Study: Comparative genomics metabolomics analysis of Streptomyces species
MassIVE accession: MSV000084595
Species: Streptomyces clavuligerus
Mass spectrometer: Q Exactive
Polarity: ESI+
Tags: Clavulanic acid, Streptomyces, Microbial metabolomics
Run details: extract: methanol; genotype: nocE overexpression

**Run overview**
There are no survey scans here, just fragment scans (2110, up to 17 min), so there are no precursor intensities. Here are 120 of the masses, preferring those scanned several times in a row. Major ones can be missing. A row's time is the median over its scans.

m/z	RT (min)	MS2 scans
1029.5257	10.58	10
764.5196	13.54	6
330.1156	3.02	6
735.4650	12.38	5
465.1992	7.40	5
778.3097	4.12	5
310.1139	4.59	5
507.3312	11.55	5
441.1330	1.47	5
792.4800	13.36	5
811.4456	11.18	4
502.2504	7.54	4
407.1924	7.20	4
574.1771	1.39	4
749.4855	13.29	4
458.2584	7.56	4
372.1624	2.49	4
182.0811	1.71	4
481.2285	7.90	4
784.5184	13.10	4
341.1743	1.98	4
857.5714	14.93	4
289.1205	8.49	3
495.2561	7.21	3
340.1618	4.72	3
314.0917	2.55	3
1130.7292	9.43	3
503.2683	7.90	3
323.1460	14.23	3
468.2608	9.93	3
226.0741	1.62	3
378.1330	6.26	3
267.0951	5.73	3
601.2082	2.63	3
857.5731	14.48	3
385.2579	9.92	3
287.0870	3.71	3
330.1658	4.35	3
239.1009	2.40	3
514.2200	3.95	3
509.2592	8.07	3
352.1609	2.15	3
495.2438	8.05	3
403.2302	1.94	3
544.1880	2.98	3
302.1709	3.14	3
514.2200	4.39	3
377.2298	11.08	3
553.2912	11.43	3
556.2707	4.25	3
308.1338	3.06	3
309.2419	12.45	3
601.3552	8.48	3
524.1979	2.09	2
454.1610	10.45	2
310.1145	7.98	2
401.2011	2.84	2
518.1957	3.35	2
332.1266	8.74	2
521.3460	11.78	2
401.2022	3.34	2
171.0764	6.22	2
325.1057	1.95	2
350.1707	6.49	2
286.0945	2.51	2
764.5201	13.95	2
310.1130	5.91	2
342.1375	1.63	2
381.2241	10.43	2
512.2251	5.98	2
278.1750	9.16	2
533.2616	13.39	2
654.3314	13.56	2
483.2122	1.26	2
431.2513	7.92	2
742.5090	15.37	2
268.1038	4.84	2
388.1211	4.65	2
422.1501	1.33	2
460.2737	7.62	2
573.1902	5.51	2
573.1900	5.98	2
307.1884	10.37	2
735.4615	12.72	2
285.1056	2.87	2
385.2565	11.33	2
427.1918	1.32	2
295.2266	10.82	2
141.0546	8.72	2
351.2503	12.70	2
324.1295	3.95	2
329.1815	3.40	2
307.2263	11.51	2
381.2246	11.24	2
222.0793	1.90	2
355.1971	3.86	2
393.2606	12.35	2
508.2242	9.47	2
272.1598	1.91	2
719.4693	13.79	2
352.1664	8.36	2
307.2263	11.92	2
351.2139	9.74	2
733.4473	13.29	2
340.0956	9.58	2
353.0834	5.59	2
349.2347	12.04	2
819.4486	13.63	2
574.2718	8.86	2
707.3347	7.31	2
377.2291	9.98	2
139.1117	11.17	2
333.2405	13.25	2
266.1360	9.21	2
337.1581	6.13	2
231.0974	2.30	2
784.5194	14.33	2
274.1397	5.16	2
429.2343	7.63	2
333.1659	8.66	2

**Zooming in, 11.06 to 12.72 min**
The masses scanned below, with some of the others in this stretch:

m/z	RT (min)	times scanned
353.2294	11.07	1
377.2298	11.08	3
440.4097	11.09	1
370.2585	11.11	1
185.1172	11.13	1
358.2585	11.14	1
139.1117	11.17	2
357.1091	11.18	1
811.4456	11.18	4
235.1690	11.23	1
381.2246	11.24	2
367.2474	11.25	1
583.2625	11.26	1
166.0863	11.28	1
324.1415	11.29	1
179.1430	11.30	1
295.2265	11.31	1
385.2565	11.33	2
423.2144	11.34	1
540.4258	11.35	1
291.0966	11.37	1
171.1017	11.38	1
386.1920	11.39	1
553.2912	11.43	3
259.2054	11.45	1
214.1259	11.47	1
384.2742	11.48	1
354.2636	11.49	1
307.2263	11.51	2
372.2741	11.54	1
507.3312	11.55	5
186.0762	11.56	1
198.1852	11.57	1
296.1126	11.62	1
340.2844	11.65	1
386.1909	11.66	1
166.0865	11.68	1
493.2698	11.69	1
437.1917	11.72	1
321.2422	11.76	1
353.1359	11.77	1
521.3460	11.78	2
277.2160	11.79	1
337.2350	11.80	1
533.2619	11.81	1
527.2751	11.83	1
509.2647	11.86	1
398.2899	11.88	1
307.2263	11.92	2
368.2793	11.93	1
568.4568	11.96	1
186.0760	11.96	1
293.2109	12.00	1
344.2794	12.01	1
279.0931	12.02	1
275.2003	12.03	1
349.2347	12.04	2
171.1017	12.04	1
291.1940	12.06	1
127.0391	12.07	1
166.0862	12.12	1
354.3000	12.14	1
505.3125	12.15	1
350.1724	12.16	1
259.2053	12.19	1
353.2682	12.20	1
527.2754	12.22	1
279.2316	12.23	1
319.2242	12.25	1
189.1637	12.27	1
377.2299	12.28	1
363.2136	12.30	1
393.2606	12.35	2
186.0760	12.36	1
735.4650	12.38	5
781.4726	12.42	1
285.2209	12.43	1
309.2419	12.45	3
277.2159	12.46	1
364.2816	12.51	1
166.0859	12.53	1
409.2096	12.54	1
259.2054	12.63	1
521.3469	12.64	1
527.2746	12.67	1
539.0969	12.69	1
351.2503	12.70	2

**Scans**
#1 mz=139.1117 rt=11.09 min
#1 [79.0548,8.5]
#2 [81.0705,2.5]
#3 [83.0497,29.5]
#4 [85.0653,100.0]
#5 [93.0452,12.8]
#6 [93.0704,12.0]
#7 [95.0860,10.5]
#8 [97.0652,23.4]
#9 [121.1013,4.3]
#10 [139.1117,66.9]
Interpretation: Composition C9H15O+; not identified further. Confidence 0.99.
Peak formulas, by exact mass: m/z 139.1117 C9H15O+ precursor; m/z 121.1013 C9H13+; m/z 97.0652 C6H9O+; m/z 95.0860 C7H11+; m/z 93.0704 C7H9+; m/z 85.0653 C5H9O+; m/z 83.0497 C5H7O+; m/z 79.0548 C6H7+

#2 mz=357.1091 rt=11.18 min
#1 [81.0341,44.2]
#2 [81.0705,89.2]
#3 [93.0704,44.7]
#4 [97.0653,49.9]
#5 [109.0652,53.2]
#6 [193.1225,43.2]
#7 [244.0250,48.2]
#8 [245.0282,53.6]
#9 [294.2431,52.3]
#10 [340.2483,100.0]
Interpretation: Small ions: 109.0652 C7H9O+, 97.0653 C6H9O+, 93.0704 C7H9+, 81.0705 C6H9+, 81.0341 C5H5O+.

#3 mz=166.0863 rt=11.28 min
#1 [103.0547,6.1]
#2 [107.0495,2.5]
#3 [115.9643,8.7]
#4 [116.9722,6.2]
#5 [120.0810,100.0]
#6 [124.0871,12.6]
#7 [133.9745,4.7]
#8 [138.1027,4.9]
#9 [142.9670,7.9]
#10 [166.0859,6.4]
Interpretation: Ion C9H12NO2+, likely [M+H]+ of C9H11NO2; structure open. Confidence 0.97. Likely class: Carboxylic acids and derivatives.
Ranked candidates for C9H11NO2 [M+H]+: Phenylalanine, NC(Cc1ccccc1)C(=O)O: 44%; other: 56%
Peak formulas, by exact mass: m/z 166.0859 C9H12NO2+ precursor; m/z 120.0810 C8H10N+; m/z 103.0547 C8H7+

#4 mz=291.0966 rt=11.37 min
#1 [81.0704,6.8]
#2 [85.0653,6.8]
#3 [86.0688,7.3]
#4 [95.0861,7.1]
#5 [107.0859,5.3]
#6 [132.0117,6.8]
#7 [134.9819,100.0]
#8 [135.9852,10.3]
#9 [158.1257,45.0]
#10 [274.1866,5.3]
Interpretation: Small ions: 107.0859 C8H11+, 95.0861 C7H11+, 85.0653 C5H9O+, 81.0704 C6H9+.

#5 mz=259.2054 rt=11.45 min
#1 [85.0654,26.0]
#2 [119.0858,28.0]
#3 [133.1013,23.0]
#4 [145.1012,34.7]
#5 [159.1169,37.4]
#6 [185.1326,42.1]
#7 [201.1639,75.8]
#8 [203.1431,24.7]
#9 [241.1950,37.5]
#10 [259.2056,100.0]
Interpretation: Composition C18H27O+; not identified further. Confidence 1.00.
Peak formulas, by exact mass: m/z 259.2056 C18H27O+ precursor; m/z 241.1950 C18H25+; m/z 203.1431 C14H19O+; m/z 201.1639 C15H21+; m/z 185.1326 C14H17+; m/z 159.1169 C12H15+; m/z 145.1012 C11H13+; m/z 133.1013 C10H13+; m/z 119.0858 C9H11+; m/z 85.0654 C5H9O+

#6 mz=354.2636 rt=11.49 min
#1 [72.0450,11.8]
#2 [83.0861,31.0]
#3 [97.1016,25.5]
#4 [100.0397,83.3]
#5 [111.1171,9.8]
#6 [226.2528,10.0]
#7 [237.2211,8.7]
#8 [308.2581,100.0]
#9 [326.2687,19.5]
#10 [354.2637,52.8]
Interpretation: Composition C20H36NO4+; not identified further. Confidence 1.00.
Peak formulas, by exact mass: m/z 354.2637 C20H36NO4+ precursor; m/z 326.2687 C19H36NO3+; m/z 237.2211 C16H29O+; m/z 226.2528 C15H32N+; m/z 111.1171 C8H15+; m/z 100.0397 C4H6NO2+; m/z 97.1016 C7H13+; m/z 83.0861 C6H11+; m/z 72.0450 C3H6NO+

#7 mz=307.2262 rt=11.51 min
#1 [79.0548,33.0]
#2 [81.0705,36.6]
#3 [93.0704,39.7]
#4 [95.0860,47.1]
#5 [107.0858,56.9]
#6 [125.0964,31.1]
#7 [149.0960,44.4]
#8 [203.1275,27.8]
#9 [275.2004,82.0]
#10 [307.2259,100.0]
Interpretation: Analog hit: FA 18:2;O3 | [M+H-2H2O]+ | delta +14.0157 | +CH2. Ion formula C19H31O3+. The link is tentative.
Peak formulas, by exact mass: m/z 307.2259 C19H31O3+ precursor; m/z 275.2004 C18H27O2+; m/z 149.0960 C10H13O+; m/z 125.0964 C8H13O+; m/z 107.0858 C8H11+; m/z 95.0860 C7H11+; m/z 93.0704 C7H9+; m/z 81.0705 C6H9+; m/z 79.0548 C6H7+

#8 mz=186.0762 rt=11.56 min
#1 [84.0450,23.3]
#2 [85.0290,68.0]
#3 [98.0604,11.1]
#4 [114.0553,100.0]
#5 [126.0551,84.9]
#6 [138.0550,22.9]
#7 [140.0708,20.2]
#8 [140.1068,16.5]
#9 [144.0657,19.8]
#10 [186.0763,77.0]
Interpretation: Composition C8H12NO4+; not identified further. Confidence 1.00.
Peak formulas, by exact mass: m/z 186.0763 C8H12NO4+ precursor; m/z 144.0657 C6H10NO3+; m/z 140.0708 C7H10NO2+; m/z 138.0550 C7H8NO2+; m/z 126.0551 C6H8NO2+; m/z 114.0553 C5H8NO2+; m/z 98.0604 C5H8NO+; m/z 85.0290 C4H5O2+; m/z 84.0450 C4H6NO+

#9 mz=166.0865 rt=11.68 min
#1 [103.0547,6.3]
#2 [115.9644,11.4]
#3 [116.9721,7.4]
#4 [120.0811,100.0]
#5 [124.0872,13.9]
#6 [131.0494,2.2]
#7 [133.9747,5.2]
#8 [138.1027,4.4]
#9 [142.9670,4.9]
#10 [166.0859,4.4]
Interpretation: Ion C9H12NO2+, likely [M+H]+ of C9H11NO2; structure open. A better scan would help confirm this. Confidence 0.71.
Ranked candidates: Phenylalanine, NC(Cc1ccccc1)C(=O)O as [M+H]+: 7%; Cinnamic acid, O=C(O)C=Cc1ccccc1 as [M+NH4]+: 4%; other: 89%
Peak formulas, by exact mass: m/z 166.0859 C9H12NO2+ precursor; m/z 120.0811 C8H10N+; m/z 103.0547 C8H7+

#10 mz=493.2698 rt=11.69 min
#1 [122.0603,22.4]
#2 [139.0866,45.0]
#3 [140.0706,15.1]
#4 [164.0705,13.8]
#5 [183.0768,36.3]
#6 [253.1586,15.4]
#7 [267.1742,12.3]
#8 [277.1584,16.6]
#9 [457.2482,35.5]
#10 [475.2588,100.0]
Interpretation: Ion C29H37N2O5+, likely [M+H]+ of C29H36N2O5; structure open. Confidence 0.97. Likely class: Organooxygen compounds.
Ranked candidates for C29H36N2O5 [M+H]+: CC(=O)C1C(C)CC2C1C=CC1C3CC=CC(=O)NCCCc4[nH]c(O)c(c4O)C(=O)C=CC3CC12: 34%; other: 66%
Peak formulas, by exact mass: m/z 475.2588 C29H35N2O4+; m/z 457.2482 C29H33N2O3+; m/z 277.1584 C20H21O+; m/z 267.1742 C19H23O+; m/z 253.1586 C18H21O+; m/z 183.0768 C8H11N2O3+; m/z 164.0705 C9H10NO2+; m/z 140.0706 C7H10NO2+; m/z 139.0866 C7H11N2O+; m/z 122.0603 C7H8NO+

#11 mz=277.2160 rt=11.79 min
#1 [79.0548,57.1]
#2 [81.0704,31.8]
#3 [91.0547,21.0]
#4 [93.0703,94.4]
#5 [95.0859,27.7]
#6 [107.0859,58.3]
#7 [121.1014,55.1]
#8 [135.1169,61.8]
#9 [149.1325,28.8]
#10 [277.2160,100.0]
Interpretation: Composition C18H29O2+; not identified further. Confidence 1.00.
Peak formulas, by exact mass: m/z 277.2160 C18H29O2+ precursor; m/z 149.1325 C11H17+; m/z 135.1169 C10H15+; m/z 121.1014 C9H13+; m/z 107.0859 C8H11+; m/z 95.0859 C7H11+; m/z 93.0703 C7H9+; m/z 91.0547 C7H7+; m/z 81.0704 C6H9+; m/z 79.0548 C6H7+

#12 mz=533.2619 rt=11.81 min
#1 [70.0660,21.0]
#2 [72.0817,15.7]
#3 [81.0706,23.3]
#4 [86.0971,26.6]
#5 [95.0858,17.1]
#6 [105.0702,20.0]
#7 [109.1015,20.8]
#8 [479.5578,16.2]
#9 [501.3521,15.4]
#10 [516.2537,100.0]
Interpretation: Ion C29H38N2NaO6+, likely [M+Na]+ of C29H38N2O6; structure open. This ion alone may not settle the call. Confidence 0.89.
Peak formulas, by exact mass: m/z 109.1015 C8H13+; m/z 105.0702 C8H9+; m/z 95.0858 C7H11+; m/z 86.0971 C5H12N+; m/z 81.0706 C6H9+; m/z 72.0817 C4H10N+; m/z 70.0660 C4H8N+

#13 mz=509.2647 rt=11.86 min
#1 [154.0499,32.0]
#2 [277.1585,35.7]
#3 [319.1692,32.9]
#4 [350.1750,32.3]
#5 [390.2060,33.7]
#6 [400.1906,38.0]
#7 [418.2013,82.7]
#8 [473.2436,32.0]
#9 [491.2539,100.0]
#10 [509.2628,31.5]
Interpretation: Composition C29H37N2O6+; not identified further. Confidence 0.94.
Peak formulas, by exact mass: m/z 509.2628 C29H37N2O6+ precursor; m/z 491.2539 C29H35N2O5+; m/z 473.2436 C29H33N2O4+; m/z 418.2013 C26H28NO4+; m/z 400.1906 C26H26NO3+; m/z 390.2060 C25H28NO3+; m/z 350.1750 C22H24NO3+; m/z 319.1692 C22H23O2+; m/z 277.1585 C20H21O+; m/z 154.0499 C7H8NO3+

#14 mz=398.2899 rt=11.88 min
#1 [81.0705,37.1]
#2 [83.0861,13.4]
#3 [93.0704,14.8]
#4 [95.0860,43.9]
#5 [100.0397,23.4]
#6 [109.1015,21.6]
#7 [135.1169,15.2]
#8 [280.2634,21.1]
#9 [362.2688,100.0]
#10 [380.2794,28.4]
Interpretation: Ion C22H40NO5+, likely [M+H]+ of C22H39NO5; structure open. Confidence 0.82. Likely class: Fatty Acyls.
Peak formulas, by exact mass: m/z 380.2794 C22H38NO4+; m/z 362.2688 C22H36NO3+; m/z 280.2634 C18H34NO+; m/z 135.1169 C10H15+; m/z 109.1015 C8H13+; m/z 100.0397 C4H6NO2+; m/z 95.0860 C7H11+; m/z 93.0704 C7H9+; m/z 83.0861 C6H11+; m/z 81.0705 C6H9+

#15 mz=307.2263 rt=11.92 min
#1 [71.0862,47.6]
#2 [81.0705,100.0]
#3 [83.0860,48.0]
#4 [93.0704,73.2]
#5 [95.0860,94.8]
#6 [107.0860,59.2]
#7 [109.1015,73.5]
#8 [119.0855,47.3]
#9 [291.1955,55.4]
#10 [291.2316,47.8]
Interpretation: Level 3: related to FA 18:4, with +CH2O (+30.0106 Da). So [M+H]+ of C19H30O3. Treat the relationship as a lead only.
Peak formulas, by exact mass: m/z 119.0855 C9H11+; m/z 109.1015 C8H13+; m/z 107.0860 C8H11+; m/z 95.0860 C7H11+; m/z 93.0704 C7H9+; m/z 83.0860 C6H11+; m/z 81.0705 C6H9+; m/z 71.0862 C5H11+

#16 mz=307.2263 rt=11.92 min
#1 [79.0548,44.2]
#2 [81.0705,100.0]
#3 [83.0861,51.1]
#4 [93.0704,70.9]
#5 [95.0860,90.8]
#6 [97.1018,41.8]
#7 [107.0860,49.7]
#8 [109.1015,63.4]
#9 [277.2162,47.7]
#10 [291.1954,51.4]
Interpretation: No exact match. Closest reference: FA 18:4 ([M+H]+ 277.2162), shifted by +30.0106 (+CH2O). Likely C19H30O3, observed as [M+H]+. The formula is firmer than the structure.
Peak formulas, by exact mass: m/z 277.2162 C18H29O2+; m/z 109.1015 C8H13+; m/z 107.0860 C8H11+; m/z 97.1018 C7H13+; m/z 95.0860 C7H11+; m/z 93.0704 C7H9+; m/z 83.0861 C6H11+; m/z 81.0705 C6H9+; m/z 79.0548 C6H7+

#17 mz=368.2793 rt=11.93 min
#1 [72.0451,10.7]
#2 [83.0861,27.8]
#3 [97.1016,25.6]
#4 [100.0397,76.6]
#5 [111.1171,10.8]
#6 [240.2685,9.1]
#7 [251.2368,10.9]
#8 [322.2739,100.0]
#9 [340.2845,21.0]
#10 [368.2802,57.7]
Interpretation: Composition C21H38NO4+; not identified further. Confidence 1.00.
Peak formulas, by exact mass: m/z 368.2802 C21H38NO4+ precursor; m/z 340.2845 C20H38NO3+; m/z 322.2739 C20H36NO2+; m/z 251.2368 C17H31O+; m/z 240.2685 C16H34N+; m/z 111.1171 C8H15+; m/z 100.0397 C4H6NO2+; m/z 97.1016 C7H13+; m/z 83.0861 C6H11+; m/z 72.0451 C3H6NO+

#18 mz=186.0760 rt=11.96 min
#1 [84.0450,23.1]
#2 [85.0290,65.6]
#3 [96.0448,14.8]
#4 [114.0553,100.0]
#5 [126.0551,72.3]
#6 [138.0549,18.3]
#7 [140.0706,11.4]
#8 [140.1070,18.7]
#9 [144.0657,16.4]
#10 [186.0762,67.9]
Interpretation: Composition C8H12NO4+; not identified further. Confidence 1.00.
Peak formulas, by exact mass: m/z 186.0762 C8H12NO4+ precursor; m/z 144.0657 C6H10NO3+; m/z 140.0706 C7H10NO2+; m/z 138.0549 C7H8NO2+; m/z 126.0551 C6H8NO2+; m/z 114.0553 C5H8NO2+; m/z 96.0448 C5H6NO+; m/z 85.0290 C4H5O2+; m/z 84.0450 C4H6NO+

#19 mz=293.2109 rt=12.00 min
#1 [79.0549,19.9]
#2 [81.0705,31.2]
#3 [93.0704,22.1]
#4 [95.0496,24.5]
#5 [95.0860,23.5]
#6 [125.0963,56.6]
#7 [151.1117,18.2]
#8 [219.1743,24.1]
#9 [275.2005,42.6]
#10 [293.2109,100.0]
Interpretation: Composition C18H29O3+; not identified further. Confidence 1.00. Likely class: Fatty Acyls.
Peak formulas, by exact mass: m/z 293.2109 C18H29O3+ precursor; m/z 275.2005 C18H27O2+; m/z 219.1743 C15H23O+; m/z 151.1117 C10H15O+; m/z 125.0963 C8H13O+; m/z 95.0860 C7H11+; m/z 95.0496 C6H7O+; m/z 93.0704 C7H9+; m/z 81.0705 C6H9+; m/z 79.0549 C6H7+

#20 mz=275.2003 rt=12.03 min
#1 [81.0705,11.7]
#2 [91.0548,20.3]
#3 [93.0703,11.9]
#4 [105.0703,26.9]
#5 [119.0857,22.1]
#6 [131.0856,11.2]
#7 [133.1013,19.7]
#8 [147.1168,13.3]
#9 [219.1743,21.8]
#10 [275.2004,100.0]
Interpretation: Composition C18H27O2+; not identified further. Confidence 1.00.
Peak formulas, by exact mass: m/z 275.2004 C18H27O2+ precursor; m/z 219.1743 C15H23O+; m/z 147.1168 C11H15+; m/z 133.1013 C10H13+; m/z 131.0856 C10H11+; m/z 119.0857 C9H11+; m/z 105.0703 C8H9+; m/z 93.0703 C7H9+; m/z 91.0548 C7H7+; m/z 81.0705 C6H9+

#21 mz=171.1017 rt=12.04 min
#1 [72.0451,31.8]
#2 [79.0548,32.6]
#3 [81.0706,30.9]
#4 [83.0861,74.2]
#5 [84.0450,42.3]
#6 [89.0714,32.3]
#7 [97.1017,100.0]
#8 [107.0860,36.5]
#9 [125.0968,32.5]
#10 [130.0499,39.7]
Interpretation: Ion C9H15O3+, likely [M+H]+ of C9H14O3; structure open. Confidence 0.81.
Peak formulas, by exact mass: m/z 125.0968 C8H13O+; m/z 107.0860 C8H11+; m/z 97.1017 C7H13+; m/z 83.0861 C6H11+; m/z 81.0706 C6H9+; m/z 79.0548 C6H7+

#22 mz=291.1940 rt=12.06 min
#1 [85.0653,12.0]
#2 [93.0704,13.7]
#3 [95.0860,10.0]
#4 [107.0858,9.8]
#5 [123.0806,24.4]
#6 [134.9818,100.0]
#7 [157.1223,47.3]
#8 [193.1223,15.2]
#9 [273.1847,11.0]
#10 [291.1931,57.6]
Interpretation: Neutral losses: H2O to 273.1847. Small ions: 157.1223 C9H17O2+, 123.0806 C8H11O+, 107.0858 C8H11+, 95.0860 C7H11+, 93.0704 C7H9+, 85.0653 C5H9O+.

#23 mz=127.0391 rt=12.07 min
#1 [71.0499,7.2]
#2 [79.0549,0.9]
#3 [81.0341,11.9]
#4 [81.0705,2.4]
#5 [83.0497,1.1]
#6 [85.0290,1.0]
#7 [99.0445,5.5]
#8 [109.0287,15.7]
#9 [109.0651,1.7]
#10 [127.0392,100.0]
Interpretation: Composition C6H7O3+; not identified further. Confidence 1.00.
Peak formulas, by exact mass: m/z 127.0392 C6H7O3+ precursor; m/z 109.0287 C6H5O2+; m/z 99.0445 C5H7O2+; m/z 85.0290 C4H5O2+; m/z 83.0497 C5H7O+; m/z 81.0341 C5H5O+; m/z 71.0499 C4H7O+

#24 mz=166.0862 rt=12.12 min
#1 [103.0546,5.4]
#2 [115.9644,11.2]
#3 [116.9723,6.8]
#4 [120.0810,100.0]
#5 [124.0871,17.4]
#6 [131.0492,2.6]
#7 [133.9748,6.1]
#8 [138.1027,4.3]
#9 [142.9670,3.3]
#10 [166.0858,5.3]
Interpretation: Composition C9H12NO2+; not identified further. Confidence 1.00.
Ranked candidates for C9H11NO2 [M+H]+: Phenylalanine, NC(Cc1ccccc1)C(=O)O: 17%; 3-(hydroxymethyl)-6,7-dihydro-5H-indolizin-8-one, O=C1CCCn2c(CO)ccc21: 3%; other: 80%
Peak formulas, by exact mass: m/z 166.0858 C9H12NO2+ precursor; m/z 120.0810 C8H10N+; m/z 103.0546 C8H7+

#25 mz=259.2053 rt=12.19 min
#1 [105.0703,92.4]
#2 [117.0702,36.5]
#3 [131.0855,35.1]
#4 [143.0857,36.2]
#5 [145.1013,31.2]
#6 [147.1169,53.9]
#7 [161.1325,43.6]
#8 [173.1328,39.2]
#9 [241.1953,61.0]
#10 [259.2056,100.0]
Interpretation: Composition C18H27O+; not identified further. Confidence 1.00. Likely class: Fatty Acyls.
Peak formulas, by exact mass: m/z 259.2056 C18H27O+ precursor; m/z 241.1953 C18H25+; m/z 173.1328 C13H17+; m/z 161.1325 C12H17+; m/z 147.1169 C11H15+; m/z 145.1013 C11H13+; m/z 143.0857 C11H11+; m/z 131.0855 C10H11+; m/z 117.0702 C9H9+; m/z 105.0703 C8H9+

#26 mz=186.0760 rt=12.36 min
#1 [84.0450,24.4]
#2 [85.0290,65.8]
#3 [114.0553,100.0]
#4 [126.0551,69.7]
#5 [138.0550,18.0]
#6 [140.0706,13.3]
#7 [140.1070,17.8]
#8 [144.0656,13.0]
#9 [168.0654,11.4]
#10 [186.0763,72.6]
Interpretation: Composition C8H12NO4+; not identified further. Confidence 1.00.
Peak formulas, by exact mass: m/z 186.0763 C8H12NO4+ precursor; m/z 168.0654 C8H10NO3+; m/z 144.0656 C6H10NO3+; m/z 140.0706 C7H10NO2+; m/z 138.0550 C7H8NO2+; m/z 126.0551 C6H8NO2+; m/z 114.0553 C5H8NO2+; m/z 85.0290 C4H5O2+; m/z 84.0450 C4H6NO+

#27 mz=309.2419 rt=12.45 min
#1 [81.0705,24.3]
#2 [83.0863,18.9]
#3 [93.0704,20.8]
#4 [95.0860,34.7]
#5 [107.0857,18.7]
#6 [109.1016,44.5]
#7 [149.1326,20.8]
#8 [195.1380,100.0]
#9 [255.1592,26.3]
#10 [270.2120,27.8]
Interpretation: Composition C19H33O3+; not identified further. Confidence 0.93.
Peak formulas, by exact mass: m/z 195.1380 C12H19O2+; m/z 149.1326 C11H17+; m/z 109.1016 C8H13+; m/z 107.0857 C8H11+; m/z 95.0860 C7H11+; m/z 93.0704 C7H9+; m/z 83.0863 C6H11+; m/z 81.0705 C6H9+

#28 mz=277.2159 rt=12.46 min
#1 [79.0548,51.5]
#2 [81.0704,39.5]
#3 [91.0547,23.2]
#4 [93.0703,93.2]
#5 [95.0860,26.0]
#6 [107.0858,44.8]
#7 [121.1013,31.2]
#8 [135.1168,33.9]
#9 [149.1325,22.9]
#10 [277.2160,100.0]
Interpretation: Composition C18H29O2+; not identified further. Confidence 1.00.
Peak formulas, by exact mass: m/z 277.2160 C18H29O2+ precursor; m/z 149.1325 C11H17+; m/z 135.1168 C10H15+; m/z 121.1013 C9H13+; m/z 107.0858 C8H11+; m/z 95.0860 C7H11+; m/z 93.0703 C7H9+; m/z 91.0547 C7H7+; m/z 81.0704 C6H9+; m/z 79.0548 C6H7+

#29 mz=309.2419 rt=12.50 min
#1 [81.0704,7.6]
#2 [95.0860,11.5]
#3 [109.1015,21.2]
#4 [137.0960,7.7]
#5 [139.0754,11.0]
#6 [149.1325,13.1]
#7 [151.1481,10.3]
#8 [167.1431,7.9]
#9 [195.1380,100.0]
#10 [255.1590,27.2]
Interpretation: Composition C19H33O3+; not identified further. Confidence 0.93.
Peak formulas, by exact mass: m/z 195.1380 C12H19O2+; m/z 167.1431 C11H19O+; m/z 151.1481 C11H19+; m/z 149.1325 C11H17+; m/z 139.0754 C8H11O2+; m/z 137.0960 C9H13O+; m/z 109.1015 C8H13+; m/z 95.0860 C7H11+; m/z 81.0704 C6H9+

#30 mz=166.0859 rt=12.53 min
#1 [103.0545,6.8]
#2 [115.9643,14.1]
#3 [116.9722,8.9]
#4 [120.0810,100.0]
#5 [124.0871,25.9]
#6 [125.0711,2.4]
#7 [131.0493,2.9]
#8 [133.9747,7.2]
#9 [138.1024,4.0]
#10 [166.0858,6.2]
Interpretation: Composition C9H12NO2+; not identified further. Confidence 1.00.
Ranked candidates for C9H11NO2 [M+H]+: Phenylalanine, NC(Cc1ccccc1)C(=O)O: 17%; 3-(hydroxymethyl)-6,7-dihydro-5H-indolizin-8-one, O=C1CCCn2c(CO)ccc21: 3%; other: 80%
Peak formulas, by exact mass: m/z 166.0858 C9H12NO2+ precursor; m/z 120.0810 C8H10N+; m/z 103.0545 C8H7+

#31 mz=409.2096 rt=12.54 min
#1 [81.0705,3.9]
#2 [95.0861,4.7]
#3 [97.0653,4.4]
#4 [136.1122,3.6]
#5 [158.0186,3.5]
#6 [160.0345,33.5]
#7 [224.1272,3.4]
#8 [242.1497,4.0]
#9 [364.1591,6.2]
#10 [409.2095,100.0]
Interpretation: Best ion formula, uncertain: C22H30N2NaO4+.

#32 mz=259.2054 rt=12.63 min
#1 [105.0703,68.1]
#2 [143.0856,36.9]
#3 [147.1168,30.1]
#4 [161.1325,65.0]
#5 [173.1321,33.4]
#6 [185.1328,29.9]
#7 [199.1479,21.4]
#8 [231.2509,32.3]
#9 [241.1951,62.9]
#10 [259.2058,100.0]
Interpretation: Composition C18H27O+; not identified further. Confidence 1.00. Likely class: Fatty Acyls.
Peak formulas, by exact mass: m/z 259.2058 C18H27O+ precursor; m/z 241.1951 C18H25+; m/z 199.1479 C15H19+; m/z 185.1328 C14H17+; m/z 173.1321 C13H17+; m/z 161.1325 C12H17+; m/z 147.1168 C11H15+; m/z 143.0856 C11H11+; m/z 105.0703 C8H9+

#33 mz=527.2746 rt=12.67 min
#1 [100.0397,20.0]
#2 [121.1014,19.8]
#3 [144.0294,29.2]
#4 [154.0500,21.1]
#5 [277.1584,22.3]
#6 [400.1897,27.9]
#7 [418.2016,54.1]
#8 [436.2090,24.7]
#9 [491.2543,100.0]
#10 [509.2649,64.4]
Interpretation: Ion C29H39N2O7+, likely [M+H]+ of C29H38N2O7; structure open. Confidence 0.91.
Ranked candidates for C29H38N2O7 [M+H]+: 10-epi-hydroxymaltophilin, CCC1CC2CC3C4CC=CC(=O)NCCC(O)C5NC(=O)C(=C(O)C=CC4CC(=O)C3C2(O)C1C)C5=O: 18%; other: 82%
Peak formulas, by exact mass: m/z 509.2649 C29H37N2O6+; m/z 491.2543 C29H35N2O5+; m/z 418.2016 C26H28NO4+; m/z 400.1897 C23H28O6+•; m/z 277.1584 C20H21O+; m/z 154.0500 C7H8NO3+; m/z 144.0294 C5H6NO4+; m/z 121.1014 C9H13+; m/z 100.0397 C4H6NO2+

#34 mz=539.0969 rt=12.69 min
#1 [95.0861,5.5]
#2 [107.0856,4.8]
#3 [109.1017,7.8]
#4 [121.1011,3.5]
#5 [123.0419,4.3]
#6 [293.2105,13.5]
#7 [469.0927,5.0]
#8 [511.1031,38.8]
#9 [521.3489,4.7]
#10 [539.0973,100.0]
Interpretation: Best ion formula, uncertain: C30H19O10+. Confidence 0.79.
Peak formulas, by exact mass: m/z 539.0973 C30H19O10+ precursor; m/z 511.1031 C29H19O9+; m/z 469.0927 C27H17O8+

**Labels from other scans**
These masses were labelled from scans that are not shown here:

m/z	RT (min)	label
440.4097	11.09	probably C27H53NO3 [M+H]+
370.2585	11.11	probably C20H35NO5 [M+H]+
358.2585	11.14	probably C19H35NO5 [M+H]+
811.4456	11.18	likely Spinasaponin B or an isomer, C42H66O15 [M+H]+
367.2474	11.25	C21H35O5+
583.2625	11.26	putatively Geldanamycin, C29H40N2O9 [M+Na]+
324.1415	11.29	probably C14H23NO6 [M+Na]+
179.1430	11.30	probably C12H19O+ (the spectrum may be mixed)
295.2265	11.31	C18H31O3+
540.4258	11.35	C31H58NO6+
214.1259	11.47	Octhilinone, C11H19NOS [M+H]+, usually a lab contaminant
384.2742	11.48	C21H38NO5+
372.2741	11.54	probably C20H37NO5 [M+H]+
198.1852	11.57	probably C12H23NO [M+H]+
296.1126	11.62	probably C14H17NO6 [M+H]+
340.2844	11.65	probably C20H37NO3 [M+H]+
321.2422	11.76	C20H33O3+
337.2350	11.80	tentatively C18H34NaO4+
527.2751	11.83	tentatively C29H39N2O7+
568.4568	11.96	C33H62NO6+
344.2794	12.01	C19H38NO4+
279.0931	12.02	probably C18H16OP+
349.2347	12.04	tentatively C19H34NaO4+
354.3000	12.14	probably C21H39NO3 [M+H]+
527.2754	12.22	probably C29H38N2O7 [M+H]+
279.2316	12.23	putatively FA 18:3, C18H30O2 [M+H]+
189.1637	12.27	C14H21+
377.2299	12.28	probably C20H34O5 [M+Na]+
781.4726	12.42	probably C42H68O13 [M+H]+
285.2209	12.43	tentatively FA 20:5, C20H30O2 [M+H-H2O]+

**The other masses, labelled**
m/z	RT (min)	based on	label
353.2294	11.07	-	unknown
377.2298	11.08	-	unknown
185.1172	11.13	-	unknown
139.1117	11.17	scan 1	C9H15O+
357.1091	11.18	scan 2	unknown
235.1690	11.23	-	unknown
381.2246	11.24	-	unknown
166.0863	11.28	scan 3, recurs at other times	probably C9H11NO2 [M+H]+ (perhaps background, or a peak's tail)
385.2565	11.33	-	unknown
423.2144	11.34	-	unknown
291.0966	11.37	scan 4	unknown
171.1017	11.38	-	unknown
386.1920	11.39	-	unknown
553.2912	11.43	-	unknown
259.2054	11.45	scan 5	C18H27O+
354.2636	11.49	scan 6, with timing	probably [M+H-H2O]+ of the molecule that gives 372.2741 (C20H37NO5)
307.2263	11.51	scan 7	C19H31O3+
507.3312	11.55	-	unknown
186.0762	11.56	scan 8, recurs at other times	C8H12NO4+ (perhaps background, or a peak's tail)
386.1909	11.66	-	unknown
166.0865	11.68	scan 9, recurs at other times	probably C9H11NO2 [M+H]+ (perhaps background, or a peak's tail)
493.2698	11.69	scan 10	probably C29H36N2O5 [M+H]+
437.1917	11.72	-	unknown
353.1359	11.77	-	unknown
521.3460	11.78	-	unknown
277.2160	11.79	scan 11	C18H29O2+
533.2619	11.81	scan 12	probably C29H38N2O6 [M+Na]+
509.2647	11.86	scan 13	C29H37N2O6+
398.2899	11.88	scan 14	probably C22H39NO5 [M+H]+
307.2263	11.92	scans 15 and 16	probably C19H30O3 [M+H]+
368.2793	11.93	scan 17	C21H38NO4+
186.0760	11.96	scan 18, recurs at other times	C8H12NO4+ (perhaps background, or a peak's tail)
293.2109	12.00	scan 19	C18H29O3+
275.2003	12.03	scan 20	C18H27O2+
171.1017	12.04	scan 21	probably C9H14O3 [M+H]+
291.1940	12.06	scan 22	unknown
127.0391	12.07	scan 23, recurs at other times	C6H7O3+ (perhaps background, or a peak's tail)
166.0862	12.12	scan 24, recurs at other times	C9H12NO2+ (perhaps background, or a peak's tail)
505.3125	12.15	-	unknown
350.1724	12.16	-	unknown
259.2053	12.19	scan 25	C18H27O+
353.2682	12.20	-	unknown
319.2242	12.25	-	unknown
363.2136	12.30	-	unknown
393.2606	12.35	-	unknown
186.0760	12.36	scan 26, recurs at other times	C8H12NO4+ (perhaps background, or a peak's tail)
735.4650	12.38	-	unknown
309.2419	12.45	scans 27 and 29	C19H33O3+
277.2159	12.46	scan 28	C18H29O2+
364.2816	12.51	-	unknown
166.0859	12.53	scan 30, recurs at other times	C9H12NO2+ (perhaps background, or a peak's tail)
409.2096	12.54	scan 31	tentatively C22H30N2NaO4+
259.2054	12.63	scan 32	C18H27O+
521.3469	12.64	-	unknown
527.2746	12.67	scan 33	probably C29H38N2O7 [M+H]+
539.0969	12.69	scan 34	tentatively C30H19O10+
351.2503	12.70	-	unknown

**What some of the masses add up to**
- At 11.54 min, 2 masses probably come from one molecule, C20H37NO5: 372.2741 [M+H]+ and 354.2636 [M+H-H2O]+.